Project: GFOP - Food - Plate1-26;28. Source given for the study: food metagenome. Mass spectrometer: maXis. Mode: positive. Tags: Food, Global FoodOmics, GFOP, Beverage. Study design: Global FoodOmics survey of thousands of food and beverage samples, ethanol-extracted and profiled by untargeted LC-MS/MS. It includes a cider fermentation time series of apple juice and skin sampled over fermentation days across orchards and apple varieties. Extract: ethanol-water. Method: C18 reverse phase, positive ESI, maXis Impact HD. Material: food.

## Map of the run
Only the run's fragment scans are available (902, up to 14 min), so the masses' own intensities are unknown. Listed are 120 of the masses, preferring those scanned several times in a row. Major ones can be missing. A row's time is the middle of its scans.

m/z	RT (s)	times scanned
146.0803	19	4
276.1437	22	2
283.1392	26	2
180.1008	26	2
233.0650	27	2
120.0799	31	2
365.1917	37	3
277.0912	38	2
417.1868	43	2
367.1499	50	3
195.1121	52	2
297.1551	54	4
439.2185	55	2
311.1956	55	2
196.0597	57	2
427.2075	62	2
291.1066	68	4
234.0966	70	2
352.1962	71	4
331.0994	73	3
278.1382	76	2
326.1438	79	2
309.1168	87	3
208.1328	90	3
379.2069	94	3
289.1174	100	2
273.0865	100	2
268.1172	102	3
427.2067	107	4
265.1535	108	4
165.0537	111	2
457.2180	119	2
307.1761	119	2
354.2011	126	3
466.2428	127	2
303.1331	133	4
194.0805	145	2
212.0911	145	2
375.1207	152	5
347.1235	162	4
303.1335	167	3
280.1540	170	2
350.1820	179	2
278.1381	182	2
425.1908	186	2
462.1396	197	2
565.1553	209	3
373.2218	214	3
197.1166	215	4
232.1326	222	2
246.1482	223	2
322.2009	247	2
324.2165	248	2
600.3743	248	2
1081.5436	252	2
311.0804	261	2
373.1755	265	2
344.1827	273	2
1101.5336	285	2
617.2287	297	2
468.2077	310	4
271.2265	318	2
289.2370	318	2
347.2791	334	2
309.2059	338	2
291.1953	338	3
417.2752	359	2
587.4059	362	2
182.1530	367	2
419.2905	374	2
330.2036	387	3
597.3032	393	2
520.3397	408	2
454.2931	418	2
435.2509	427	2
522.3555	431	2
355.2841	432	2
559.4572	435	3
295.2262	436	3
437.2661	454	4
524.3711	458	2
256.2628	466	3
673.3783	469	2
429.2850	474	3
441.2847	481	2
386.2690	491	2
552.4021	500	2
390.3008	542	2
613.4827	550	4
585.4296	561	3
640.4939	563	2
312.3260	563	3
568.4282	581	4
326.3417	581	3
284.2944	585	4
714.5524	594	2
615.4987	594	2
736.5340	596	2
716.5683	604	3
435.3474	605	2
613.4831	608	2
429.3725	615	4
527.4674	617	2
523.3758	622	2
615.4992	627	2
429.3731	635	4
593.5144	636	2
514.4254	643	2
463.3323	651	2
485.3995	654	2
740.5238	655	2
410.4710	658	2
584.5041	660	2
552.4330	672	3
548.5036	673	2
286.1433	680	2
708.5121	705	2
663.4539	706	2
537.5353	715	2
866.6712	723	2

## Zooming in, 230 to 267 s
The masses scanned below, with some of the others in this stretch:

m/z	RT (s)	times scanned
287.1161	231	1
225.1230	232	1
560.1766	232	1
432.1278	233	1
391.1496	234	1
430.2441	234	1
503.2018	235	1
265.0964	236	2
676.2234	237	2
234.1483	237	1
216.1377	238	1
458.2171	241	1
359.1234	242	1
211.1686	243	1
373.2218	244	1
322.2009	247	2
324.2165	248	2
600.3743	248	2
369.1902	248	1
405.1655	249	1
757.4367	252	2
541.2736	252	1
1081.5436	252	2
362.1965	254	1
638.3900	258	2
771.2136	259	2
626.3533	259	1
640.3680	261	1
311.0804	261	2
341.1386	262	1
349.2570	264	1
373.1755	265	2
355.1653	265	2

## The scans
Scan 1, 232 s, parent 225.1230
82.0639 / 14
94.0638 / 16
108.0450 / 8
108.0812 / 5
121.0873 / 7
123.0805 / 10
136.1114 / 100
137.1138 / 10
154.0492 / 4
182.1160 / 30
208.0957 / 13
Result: Likely formula C11H16N2O3 ([M+H]+, ion C11H17N2O3+). Likely class: Carboxylic acids and derivatives.
Assigned peaks:
- 82.0639: C5H8N+
- 94.0638: C6H8N+
- 108.0812: C7H10N+
- 123.0805: C8H11O+
- 136.1114: C9H14N+ loss of C2H3NO3
- 154.0492: C7H8NO3+ loss of C4H9N
- 182.1160: C10H16NO2+ loss of HNCO
- 208.0957: C11H14NO3+ loss of NH3

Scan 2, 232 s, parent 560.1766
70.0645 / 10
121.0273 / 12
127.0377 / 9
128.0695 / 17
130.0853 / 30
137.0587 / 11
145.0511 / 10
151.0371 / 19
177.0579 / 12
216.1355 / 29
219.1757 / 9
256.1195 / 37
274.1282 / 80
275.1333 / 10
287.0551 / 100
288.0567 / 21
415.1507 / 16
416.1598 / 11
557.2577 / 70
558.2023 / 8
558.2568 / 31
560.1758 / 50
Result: Best ion formula, uncertain: C27H30NO12+. This scan alone may not settle the call.
Assigned peaks:
- 70.0645: C4H8N+
- 121.0273: C7H5O2+
- 127.0377: C6H7O3+
- 128.0695: C6H10NO2+
- 130.0853: C6H12NO2+
- 137.0587: C8H9O2+
- 145.0511: C9H7NO+•
- 274.1282: C12H20NO6+
- 415.1507: C26H23O5+
- 416.1598: C26H24O5+•
- 560.1758: C27H30NO12+ precursor

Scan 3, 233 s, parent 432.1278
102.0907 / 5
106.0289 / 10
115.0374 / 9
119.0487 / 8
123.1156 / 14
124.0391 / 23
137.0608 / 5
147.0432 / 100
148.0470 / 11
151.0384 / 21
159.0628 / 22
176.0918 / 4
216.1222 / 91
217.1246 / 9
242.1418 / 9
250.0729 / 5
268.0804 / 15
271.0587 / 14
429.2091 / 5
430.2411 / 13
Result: Likely formula C21H21NO9 ([M+H]+, ion C21H22NO9+). This scan alone may not settle the call.
Ranked candidates for C21H21NO9 [M+H]+:
- 0.12 O=C(C=Cc1ccc(O)cc1)OC1OC(COC(=O)c2cccnc2)C(O)C(O)C1O (in silico)
- 0.03 O=C(C=Cc1ccc(O)cc1)OCC1OC(OC(=O)c2cccnc2)C(O)C(O)C1O (in silico)
- 0.85 something else
Assigned peaks:
- 102.0907: C5H12NO+
- 106.0289: C6H4NO+
- 115.0374: C5H7O3+
- 119.0487: C8H7O+
- 123.1156: C9H15+
- 124.0391: C6H6NO2+
- 147.0432: C9H7O2+
- 151.0384: C8H7O3+
- 176.0918: C7H14NO4+
- 268.0804: C12H14NO6+
- 271.0587: C15H11O5+

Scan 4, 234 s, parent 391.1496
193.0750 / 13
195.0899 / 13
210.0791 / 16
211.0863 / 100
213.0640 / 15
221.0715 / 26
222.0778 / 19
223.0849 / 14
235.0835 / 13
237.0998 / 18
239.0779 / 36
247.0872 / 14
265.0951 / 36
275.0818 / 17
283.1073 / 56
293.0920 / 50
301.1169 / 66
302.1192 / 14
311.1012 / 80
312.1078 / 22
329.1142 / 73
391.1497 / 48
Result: Best ion formula, uncertain: C19H23N2O7+.
Assigned peaks:
- 193.0750: C13H9N2+
- 195.0899: C13H11N2+
- 211.0863: C13H11N2O+
- 213.0640: C12H9N2O2+
- 222.0778: C14H10N2O+•
- 223.0849: C14H11N2O+
- 235.0835: C12H13NO4+•
- 239.0779: C11H13NO5+•
- 265.0951: C16H13N2O2+
- 283.1073: C16H15N2O3+
- 301.1169: C16H17N2O4+ loss of C3H6O3
- 311.1012: C17H15N2O4+
- 312.1078: C17H16N2O4+•
- 391.1497: C19H23N2O7+ precursor

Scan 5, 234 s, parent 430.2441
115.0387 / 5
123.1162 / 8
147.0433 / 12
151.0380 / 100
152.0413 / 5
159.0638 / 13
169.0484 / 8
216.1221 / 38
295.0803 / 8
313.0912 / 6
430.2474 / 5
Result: Likely COC(=O)CCC(=O)OCCN1C(C)(C)CC(OC(=O)CCC(=O)OC)CC1(C)C (C21H35NO8, [M+H]+). This scan alone may not settle the call.
Ranked candidates for C21H35NO8 [M+H]+:
- 0.73 COC(=O)CCC(=O)OCCN1C(C)(C)CC(OC(=O)CCC(=O)OC)CC1(C)C
- 0.27 something else
Assigned peaks:
- 115.0387: C5H7O3+
- 123.1162: C9H15+
- 147.0433: C9H7O2+
- 151.0380: C8H7O3+
- 159.0638: C7H11O4+
- 169.0484: C8H9O4+
- 216.1221: C10H18NO4+

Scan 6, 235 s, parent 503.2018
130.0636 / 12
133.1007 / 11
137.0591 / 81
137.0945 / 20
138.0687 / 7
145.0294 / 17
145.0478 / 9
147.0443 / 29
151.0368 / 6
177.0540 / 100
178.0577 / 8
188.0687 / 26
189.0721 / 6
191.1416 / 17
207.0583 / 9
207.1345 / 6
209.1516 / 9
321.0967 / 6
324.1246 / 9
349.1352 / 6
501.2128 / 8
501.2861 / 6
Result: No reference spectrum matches. No confident formula. By mass alone: 133.1007 C10H13+.

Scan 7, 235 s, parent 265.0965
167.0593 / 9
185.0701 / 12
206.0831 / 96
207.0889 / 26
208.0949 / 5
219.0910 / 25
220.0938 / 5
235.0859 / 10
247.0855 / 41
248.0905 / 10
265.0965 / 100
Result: The ion is C16H13N2O2+.
Assigned peaks:
- 167.0593: C11H7N2+ loss of C5H6O2
- 185.0701: C11H9N2O+ loss of C5H4O
- 206.0831: C14H10N2+•
- 219.0910: C15H11N2+ loss of CH2O2
- 235.0859: C15H11N2O+ loss of CH2O
- 247.0855: C16H11N2O+ loss of H2O
- 265.0965: C16H13N2O2+ precursor

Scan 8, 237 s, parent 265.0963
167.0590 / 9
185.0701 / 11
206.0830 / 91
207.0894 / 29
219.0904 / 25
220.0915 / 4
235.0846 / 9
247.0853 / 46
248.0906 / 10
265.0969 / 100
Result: Likely Perlolyrine, OCc1ccc(-c2nccc3c2[nH]c2ccccc23)o1 (C16H12N2O2, [M+H]+).
Ranked candidates for C16H12N2O2 [M+H]+:
- 0.74 Perlolyrine, OCc1ccc(-c2nccc3c2[nH]c2ccccc23)o1
- 0.26 something else
Assigned peaks:
- 167.0590: C11H7N2+ loss of C5H6O2
- 185.0701: C11H9N2O+ loss of C5H4O
- 206.0830: C14H10N2+•
- 219.0904: C15H11N2+ loss of CH2O2
- 235.0846: C15H11N2O+ loss of CH2O
- 247.0853: C16H11N2O+ loss of H2O
- 265.0969: C16H13N2O2+ precursor

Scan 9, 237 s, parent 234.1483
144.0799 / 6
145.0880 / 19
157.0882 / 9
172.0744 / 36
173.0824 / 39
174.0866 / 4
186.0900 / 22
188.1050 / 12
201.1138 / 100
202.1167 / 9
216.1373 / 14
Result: The ion is C14H20NO2+. Likely class: Indoles and derivatives.
Assigned peaks:
- 144.0799: C10H10N+ loss of C4H10O2
- 145.0880: C10H11N+•
- 172.0744: C11H10NO+
- 173.0824: C11H11NO+•
- 186.0900: C12H12NO+
- 188.1050: C12H14NO+ loss of C2H6O
- 201.1138: C13H15NO+•
- 216.1373: C14H18NO+ loss of H2O

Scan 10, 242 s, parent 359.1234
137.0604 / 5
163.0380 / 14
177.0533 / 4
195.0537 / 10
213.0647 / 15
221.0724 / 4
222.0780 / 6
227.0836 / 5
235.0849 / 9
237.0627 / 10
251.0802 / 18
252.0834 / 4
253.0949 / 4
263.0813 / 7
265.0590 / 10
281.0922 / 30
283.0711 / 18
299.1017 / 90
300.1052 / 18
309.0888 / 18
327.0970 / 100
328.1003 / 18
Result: Likely formula C18H18N2O6 ([M+H]+, ion C18H19N2O6+).
Assigned peaks:
- 163.0380: C9H7O3+
- 177.0533: C10H9O3+
- 195.0537: C12H7N2O+
- 213.0647: C12H9N2O2+
- 235.0849: C15H11N2O+
- 237.0627: C11H11NO5+•
- 251.0802: C15H11N2O2+
- 253.0949: C15H13N2O2+
- 265.0590: C15H9N2O3+
- 299.1017: C16H15N2O4+ loss of C2H4O2
- 327.0970: C17H15N2O5+ loss of CH4O

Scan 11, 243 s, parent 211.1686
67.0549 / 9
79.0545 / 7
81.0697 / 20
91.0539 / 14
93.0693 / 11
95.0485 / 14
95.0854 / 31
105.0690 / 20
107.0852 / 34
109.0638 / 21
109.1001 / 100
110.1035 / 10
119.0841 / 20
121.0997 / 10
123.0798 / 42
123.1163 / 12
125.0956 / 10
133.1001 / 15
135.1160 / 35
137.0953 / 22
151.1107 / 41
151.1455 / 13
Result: The ion is C13H23O2+.
Assigned peaks:
- 79.0545: C6H7+
- 81.0697: C6H9+
- 91.0539: C7H7+
- 93.0693: C7H9+
- 95.0485: C6H7O+
- 95.0854: C7H11+
- 105.0690: C8H9+
- 107.0852: C8H11+
- 109.0638: C7H9O+
- 109.1001: C8H13+
- 121.0997: C9H13+ loss of C4H10O2
- 123.0798: C8H11O+ loss of C5H12O
- 123.1163: C9H15+ loss of C4H8O2
- 125.0956: C8H13O+ loss of C5H10O
- 133.1001: C10H13+
- 135.1160: C10H15+ loss of C3H8O2
- 137.0953: C9H13O+ loss of C4H10O
- 151.1107: C10H15O+ loss of C3H8O

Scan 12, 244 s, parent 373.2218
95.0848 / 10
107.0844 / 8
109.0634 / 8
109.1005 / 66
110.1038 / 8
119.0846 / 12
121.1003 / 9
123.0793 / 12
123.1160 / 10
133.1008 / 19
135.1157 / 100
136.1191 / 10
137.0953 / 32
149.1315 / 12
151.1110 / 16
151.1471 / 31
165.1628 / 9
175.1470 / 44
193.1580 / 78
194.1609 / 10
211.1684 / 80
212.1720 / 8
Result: Likely formula C19H32O7 ([M+H]+, ion C19H33O7+). Likely class: Fatty Acyls.
Ranked candidates for C19H32O7 [M+H]+:
- 0.12 CC1=CC(=O)CC(C)(C)C1CCC(C)OC1OC(CO)C(O)C(O)C1O
- 0.88 something else
Assigned peaks:
- 95.0848: C7H11+
- 107.0844: C8H11+
- 109.0634: C7H9O+
- 109.1005: C8H13+
- 119.0846: C9H11+
- 121.1003: C9H13+
- 123.0793: C8H11O+
- 123.1160: C9H15+
- 133.1008: C10H13+
- 135.1157: C10H15+
- 137.0953: C9H13O+
- 149.1315: C11H17+
- 151.1110: C10H15O+
- 151.1471: C11H19+
- 165.1628: C12H21+
- 175.1470: C13H19+
- 193.1580: C13H21O+
- 211.1684: C13H23O2+

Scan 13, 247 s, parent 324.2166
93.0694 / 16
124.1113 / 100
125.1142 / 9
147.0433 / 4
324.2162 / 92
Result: Likely formula C18H29NO4 ([M+H]+, ion C18H30NO4+).
Ranked candidates for C18H29NO4 [M+H]+:
- 0.24 CN1C2CCC1CC(OC(=O)C1C(O)C(O)C3CC1C3(C)C)C2
- 0.76 something else
Assigned peaks:
- 93.0694: C7H9+
- 124.1113: C8H14N+
- 147.0433: C9H7O2+
- 324.2162: C18H30NO4+ precursor

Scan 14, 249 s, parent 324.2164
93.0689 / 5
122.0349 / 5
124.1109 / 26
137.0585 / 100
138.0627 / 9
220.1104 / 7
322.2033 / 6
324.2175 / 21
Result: Best ion formula, uncertain: C18H30NO4+.
Assigned peaks:
- 93.0689: C7H9+
- 124.1109: C8H14N+
- 137.0585: C8H9O2+
- 324.2175: C18H30NO4+ precursor

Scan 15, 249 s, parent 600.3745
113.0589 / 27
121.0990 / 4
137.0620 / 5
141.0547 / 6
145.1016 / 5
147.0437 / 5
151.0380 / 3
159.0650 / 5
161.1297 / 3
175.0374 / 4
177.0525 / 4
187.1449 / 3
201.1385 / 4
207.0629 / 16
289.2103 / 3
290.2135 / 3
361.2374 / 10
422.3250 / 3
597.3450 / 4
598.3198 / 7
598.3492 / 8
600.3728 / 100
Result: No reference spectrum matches. No confident formula. By mass alone: 113.0589 C6H9O2+.

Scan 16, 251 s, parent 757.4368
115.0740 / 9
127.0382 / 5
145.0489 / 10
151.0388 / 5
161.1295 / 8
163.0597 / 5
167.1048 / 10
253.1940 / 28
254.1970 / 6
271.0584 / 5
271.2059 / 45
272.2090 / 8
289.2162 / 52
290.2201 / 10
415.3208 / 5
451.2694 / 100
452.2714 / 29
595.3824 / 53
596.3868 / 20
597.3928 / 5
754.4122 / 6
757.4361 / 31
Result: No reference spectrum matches. No confident formula. Precursor loses C6H10O5 to 595.3824. By mass alone: 145.0489 C6H9O4+, 127.0382 C6H7O3+.

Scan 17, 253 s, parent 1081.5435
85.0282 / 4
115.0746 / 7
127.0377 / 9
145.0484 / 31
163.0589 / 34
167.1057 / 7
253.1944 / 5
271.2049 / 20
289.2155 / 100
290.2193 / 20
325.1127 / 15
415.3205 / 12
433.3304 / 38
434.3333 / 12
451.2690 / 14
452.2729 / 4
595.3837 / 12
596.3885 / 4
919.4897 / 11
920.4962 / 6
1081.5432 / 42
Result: The ion is C51H85O24+.
Assigned peaks:
- 85.0282: C4H5O2+
- 115.0746: C6H11O2+
- 127.0377: C6H7O3+
- 145.0484: C6H9O4+
- 163.0589: C6H11O5+
- 167.1057: C10H15O2+
- 253.1944: C19H25+
- 271.2049: C19H27O+
- 289.2155: C19H29O2+
- 433.3304: C27H45O4+
- 1081.5432: C51H85O24+ precursor

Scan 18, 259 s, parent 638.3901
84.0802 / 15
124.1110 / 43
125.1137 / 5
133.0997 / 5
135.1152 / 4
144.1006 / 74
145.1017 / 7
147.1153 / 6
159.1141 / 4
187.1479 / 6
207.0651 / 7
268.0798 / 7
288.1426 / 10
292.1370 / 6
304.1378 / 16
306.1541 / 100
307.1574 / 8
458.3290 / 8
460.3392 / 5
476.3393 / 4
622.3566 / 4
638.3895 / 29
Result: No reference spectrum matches. No confident formula. By mass alone: 124.1110 C8H14N+, 84.0802 C5H10N+. Commonly read as 84.0802 (lysine or pipecolate immonium), though other structures fit.

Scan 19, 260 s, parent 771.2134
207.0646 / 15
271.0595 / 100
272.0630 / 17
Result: The ion is C37H39O18+. Likely class: Flavonoids.
Assigned peaks:
- 207.0646: C11H11O4+
- 271.0595: C15H11O5+

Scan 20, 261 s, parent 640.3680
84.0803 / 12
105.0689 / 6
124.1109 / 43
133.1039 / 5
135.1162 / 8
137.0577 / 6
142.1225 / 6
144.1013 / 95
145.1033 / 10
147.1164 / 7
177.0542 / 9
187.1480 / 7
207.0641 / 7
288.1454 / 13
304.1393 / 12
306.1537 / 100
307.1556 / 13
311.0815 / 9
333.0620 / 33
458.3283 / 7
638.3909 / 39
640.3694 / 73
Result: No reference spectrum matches. No confident formula. By mass alone: 147.1164 C11H15+, 144.1013 C7H14NO2+, 142.1225 C8H16NO+, 135.1162 C10H15+, 124.1109 C8H14N+, 105.0689 C8H9+, 84.0803 C5H10N+.

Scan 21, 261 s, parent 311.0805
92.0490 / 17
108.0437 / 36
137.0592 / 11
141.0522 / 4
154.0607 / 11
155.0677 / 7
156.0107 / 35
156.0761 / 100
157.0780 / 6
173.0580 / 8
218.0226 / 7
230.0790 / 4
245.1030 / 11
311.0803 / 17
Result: Likely Sulfadimethoxine, COc1cc(NS(=O)(=O)c2ccc(N)cc2)nc(OC)n1 (C12H14N4O4S, [M+H]+).
Ranked candidates for C12H14N4O4S [M+H]+:
- 0.78 Sulfadimethoxine, COc1cc(NS(=O)(=O)c2ccc(N)cc2)nc(OC)n1
- 0.09 sulphamoprine, COc1cc(OC)nc(NS(=O)(=O)c2ccc(N)cc2)n1
- 0.05 Sulfadoxine, COc1ncnc(NS(=O)(=O)c2ccc(N)cc2)c1OC
- 0.08 something else
Assigned peaks:
- 92.0490: C6H6N+
- 108.0437: C6H6NO+
- 137.0592: C8H9O2+
- 154.0607: C6H8N3O2+
- 156.0107: C6H6NO2S+
- 156.0761: C6H10N3O2+
- 218.0226: C6H8N3O4S+ loss of C6H7N
- 245.1030: C12H13N4O2+ loss of H2O2S
- 311.0803: C12H15N4O4S+ precursor

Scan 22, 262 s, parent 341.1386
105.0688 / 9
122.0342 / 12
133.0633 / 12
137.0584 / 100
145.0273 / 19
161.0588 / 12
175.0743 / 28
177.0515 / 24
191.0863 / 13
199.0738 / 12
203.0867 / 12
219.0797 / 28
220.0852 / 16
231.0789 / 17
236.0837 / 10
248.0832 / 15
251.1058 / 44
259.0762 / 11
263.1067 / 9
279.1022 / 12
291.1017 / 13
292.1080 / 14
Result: The ion is C20H21O5+.
Assigned peaks:
- 105.0688: C8H9+
- 133.0633: C9H9O+
- 137.0584: C8H9O2+
- 145.0273: C9H5O2+
- 161.0588: C10H9O2+
- 175.0743: C11H11O2+
- 199.0738: C13H11O2+
- 219.0797: C16H11O+
- 231.0789: C17H11O+
- 251.1058: C17H15O2+ loss of C3H6O3
- 292.1080: C19H16O3+•

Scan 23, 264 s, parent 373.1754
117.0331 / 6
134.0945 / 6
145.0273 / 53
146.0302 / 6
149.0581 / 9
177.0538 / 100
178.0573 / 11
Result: The ion is C20H25N2O5+.
Ranked candidates:
- 0.27 COC(=O)C(Cc1ccccc1)NC(=O)C=Cc1ccc(O)c(OC)c1 as [M+NH4]+
- 0.08 COc1cc(C=CC(=O)NCC(CC(=O)O)c2ccccc2)ccc1O as [M+NH4]+
- 0.06 COc1cc(C=CC(=O)OCC(=O)N(C)C2(C#N)CCCCC2)ccc1O as [M+H]+
- 0.05 COc1cc(C=CC(=O)NCCCCn2c(C=O)ccc2CO)ccc1O as [M+H]+
- 0.54 something else
Assigned peaks:
- 117.0331: C8H5O+
- 145.0273: C9H5O2+
- 149.0581: C9H9O2+
- 177.0538: C10H9O3+

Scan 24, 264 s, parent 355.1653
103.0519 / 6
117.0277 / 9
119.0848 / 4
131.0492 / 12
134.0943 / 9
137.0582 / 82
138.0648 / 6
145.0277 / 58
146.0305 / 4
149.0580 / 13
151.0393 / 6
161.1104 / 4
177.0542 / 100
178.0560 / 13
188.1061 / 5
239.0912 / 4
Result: Likely formula C20H22N2O4 ([M+H]+, ion C20H23N2O4+).
Assigned peaks:
- 119.0848: C9H11+
- 131.0492: C9H7O+
- 137.0582: C8H9O2+
- 145.0277: C9H5O2+
- 149.0580: C9H9O2+
- 177.0542: C10H9O3+
- 188.1061: C12H14NO+

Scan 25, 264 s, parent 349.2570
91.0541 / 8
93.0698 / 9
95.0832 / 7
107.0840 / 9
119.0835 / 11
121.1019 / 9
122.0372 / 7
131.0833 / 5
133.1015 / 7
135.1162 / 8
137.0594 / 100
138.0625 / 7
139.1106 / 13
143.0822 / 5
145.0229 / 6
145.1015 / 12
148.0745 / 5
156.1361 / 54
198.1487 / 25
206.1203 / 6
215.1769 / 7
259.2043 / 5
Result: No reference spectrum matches. No confident formula. By mass alone: 137.0594 C8H9O2+, 135.1162 C10H15+, 93.0698 C7H9+, 91.0541 C7H7+.

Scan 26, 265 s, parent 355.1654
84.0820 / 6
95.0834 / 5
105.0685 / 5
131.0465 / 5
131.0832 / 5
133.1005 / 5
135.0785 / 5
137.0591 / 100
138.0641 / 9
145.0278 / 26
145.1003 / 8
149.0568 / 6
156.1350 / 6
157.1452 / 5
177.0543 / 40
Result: Likely formula C20H22N2O4 ([M+H]+, ion C20H23N2O4+).
Assigned peaks:
- 105.0685: C8H9+
- 133.1005: C10H13+
- 137.0591: C8H9O2+
- 145.0278: C9H5O2+
- 145.1003: C11H13+
- 177.0543: C10H9O3+

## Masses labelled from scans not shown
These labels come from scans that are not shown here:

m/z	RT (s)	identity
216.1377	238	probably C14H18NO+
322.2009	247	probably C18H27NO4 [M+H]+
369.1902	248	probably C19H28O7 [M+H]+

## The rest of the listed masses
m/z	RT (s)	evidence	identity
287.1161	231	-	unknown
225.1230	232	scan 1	probably C11H16N2O3 [M+H]+
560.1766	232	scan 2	tentatively C27H30NO12+
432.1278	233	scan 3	probably C21H21NO9 [M+H]+
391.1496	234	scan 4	tentatively C19H23N2O7+
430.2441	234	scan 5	likely COC(=O)CCC(=O)OCCN1C(C)(C)CC(OC(=O)CCC(=O)OC)CC1(C)C, C21H35NO8 [M+H]+, usually a lab contaminant
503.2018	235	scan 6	unknown
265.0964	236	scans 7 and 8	likely Perlolyrine, C16H12N2O2 [M+H]+
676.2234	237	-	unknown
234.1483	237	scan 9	C14H20NO2+
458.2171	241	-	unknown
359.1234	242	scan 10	probably C18H18N2O6 [M+H]+
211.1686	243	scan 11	C13H23O2+
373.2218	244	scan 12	probably C19H32O7 [M+H]+
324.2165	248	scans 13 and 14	probably C18H29NO4 [M+H]+
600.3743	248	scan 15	unknown
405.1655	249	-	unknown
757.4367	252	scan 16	unknown
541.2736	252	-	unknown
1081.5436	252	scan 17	C51H85O24+
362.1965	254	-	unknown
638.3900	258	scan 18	unknown
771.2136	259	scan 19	C37H39O18+
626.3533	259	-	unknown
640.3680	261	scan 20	unknown
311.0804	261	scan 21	likely Sulfadimethoxine, C12H14N4O4S [M+H]+, often an added standard
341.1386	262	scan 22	C20H21O5+
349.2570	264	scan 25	unknown
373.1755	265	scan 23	C20H25N2O5+
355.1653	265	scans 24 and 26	probably C20H22N2O4 [M+H]+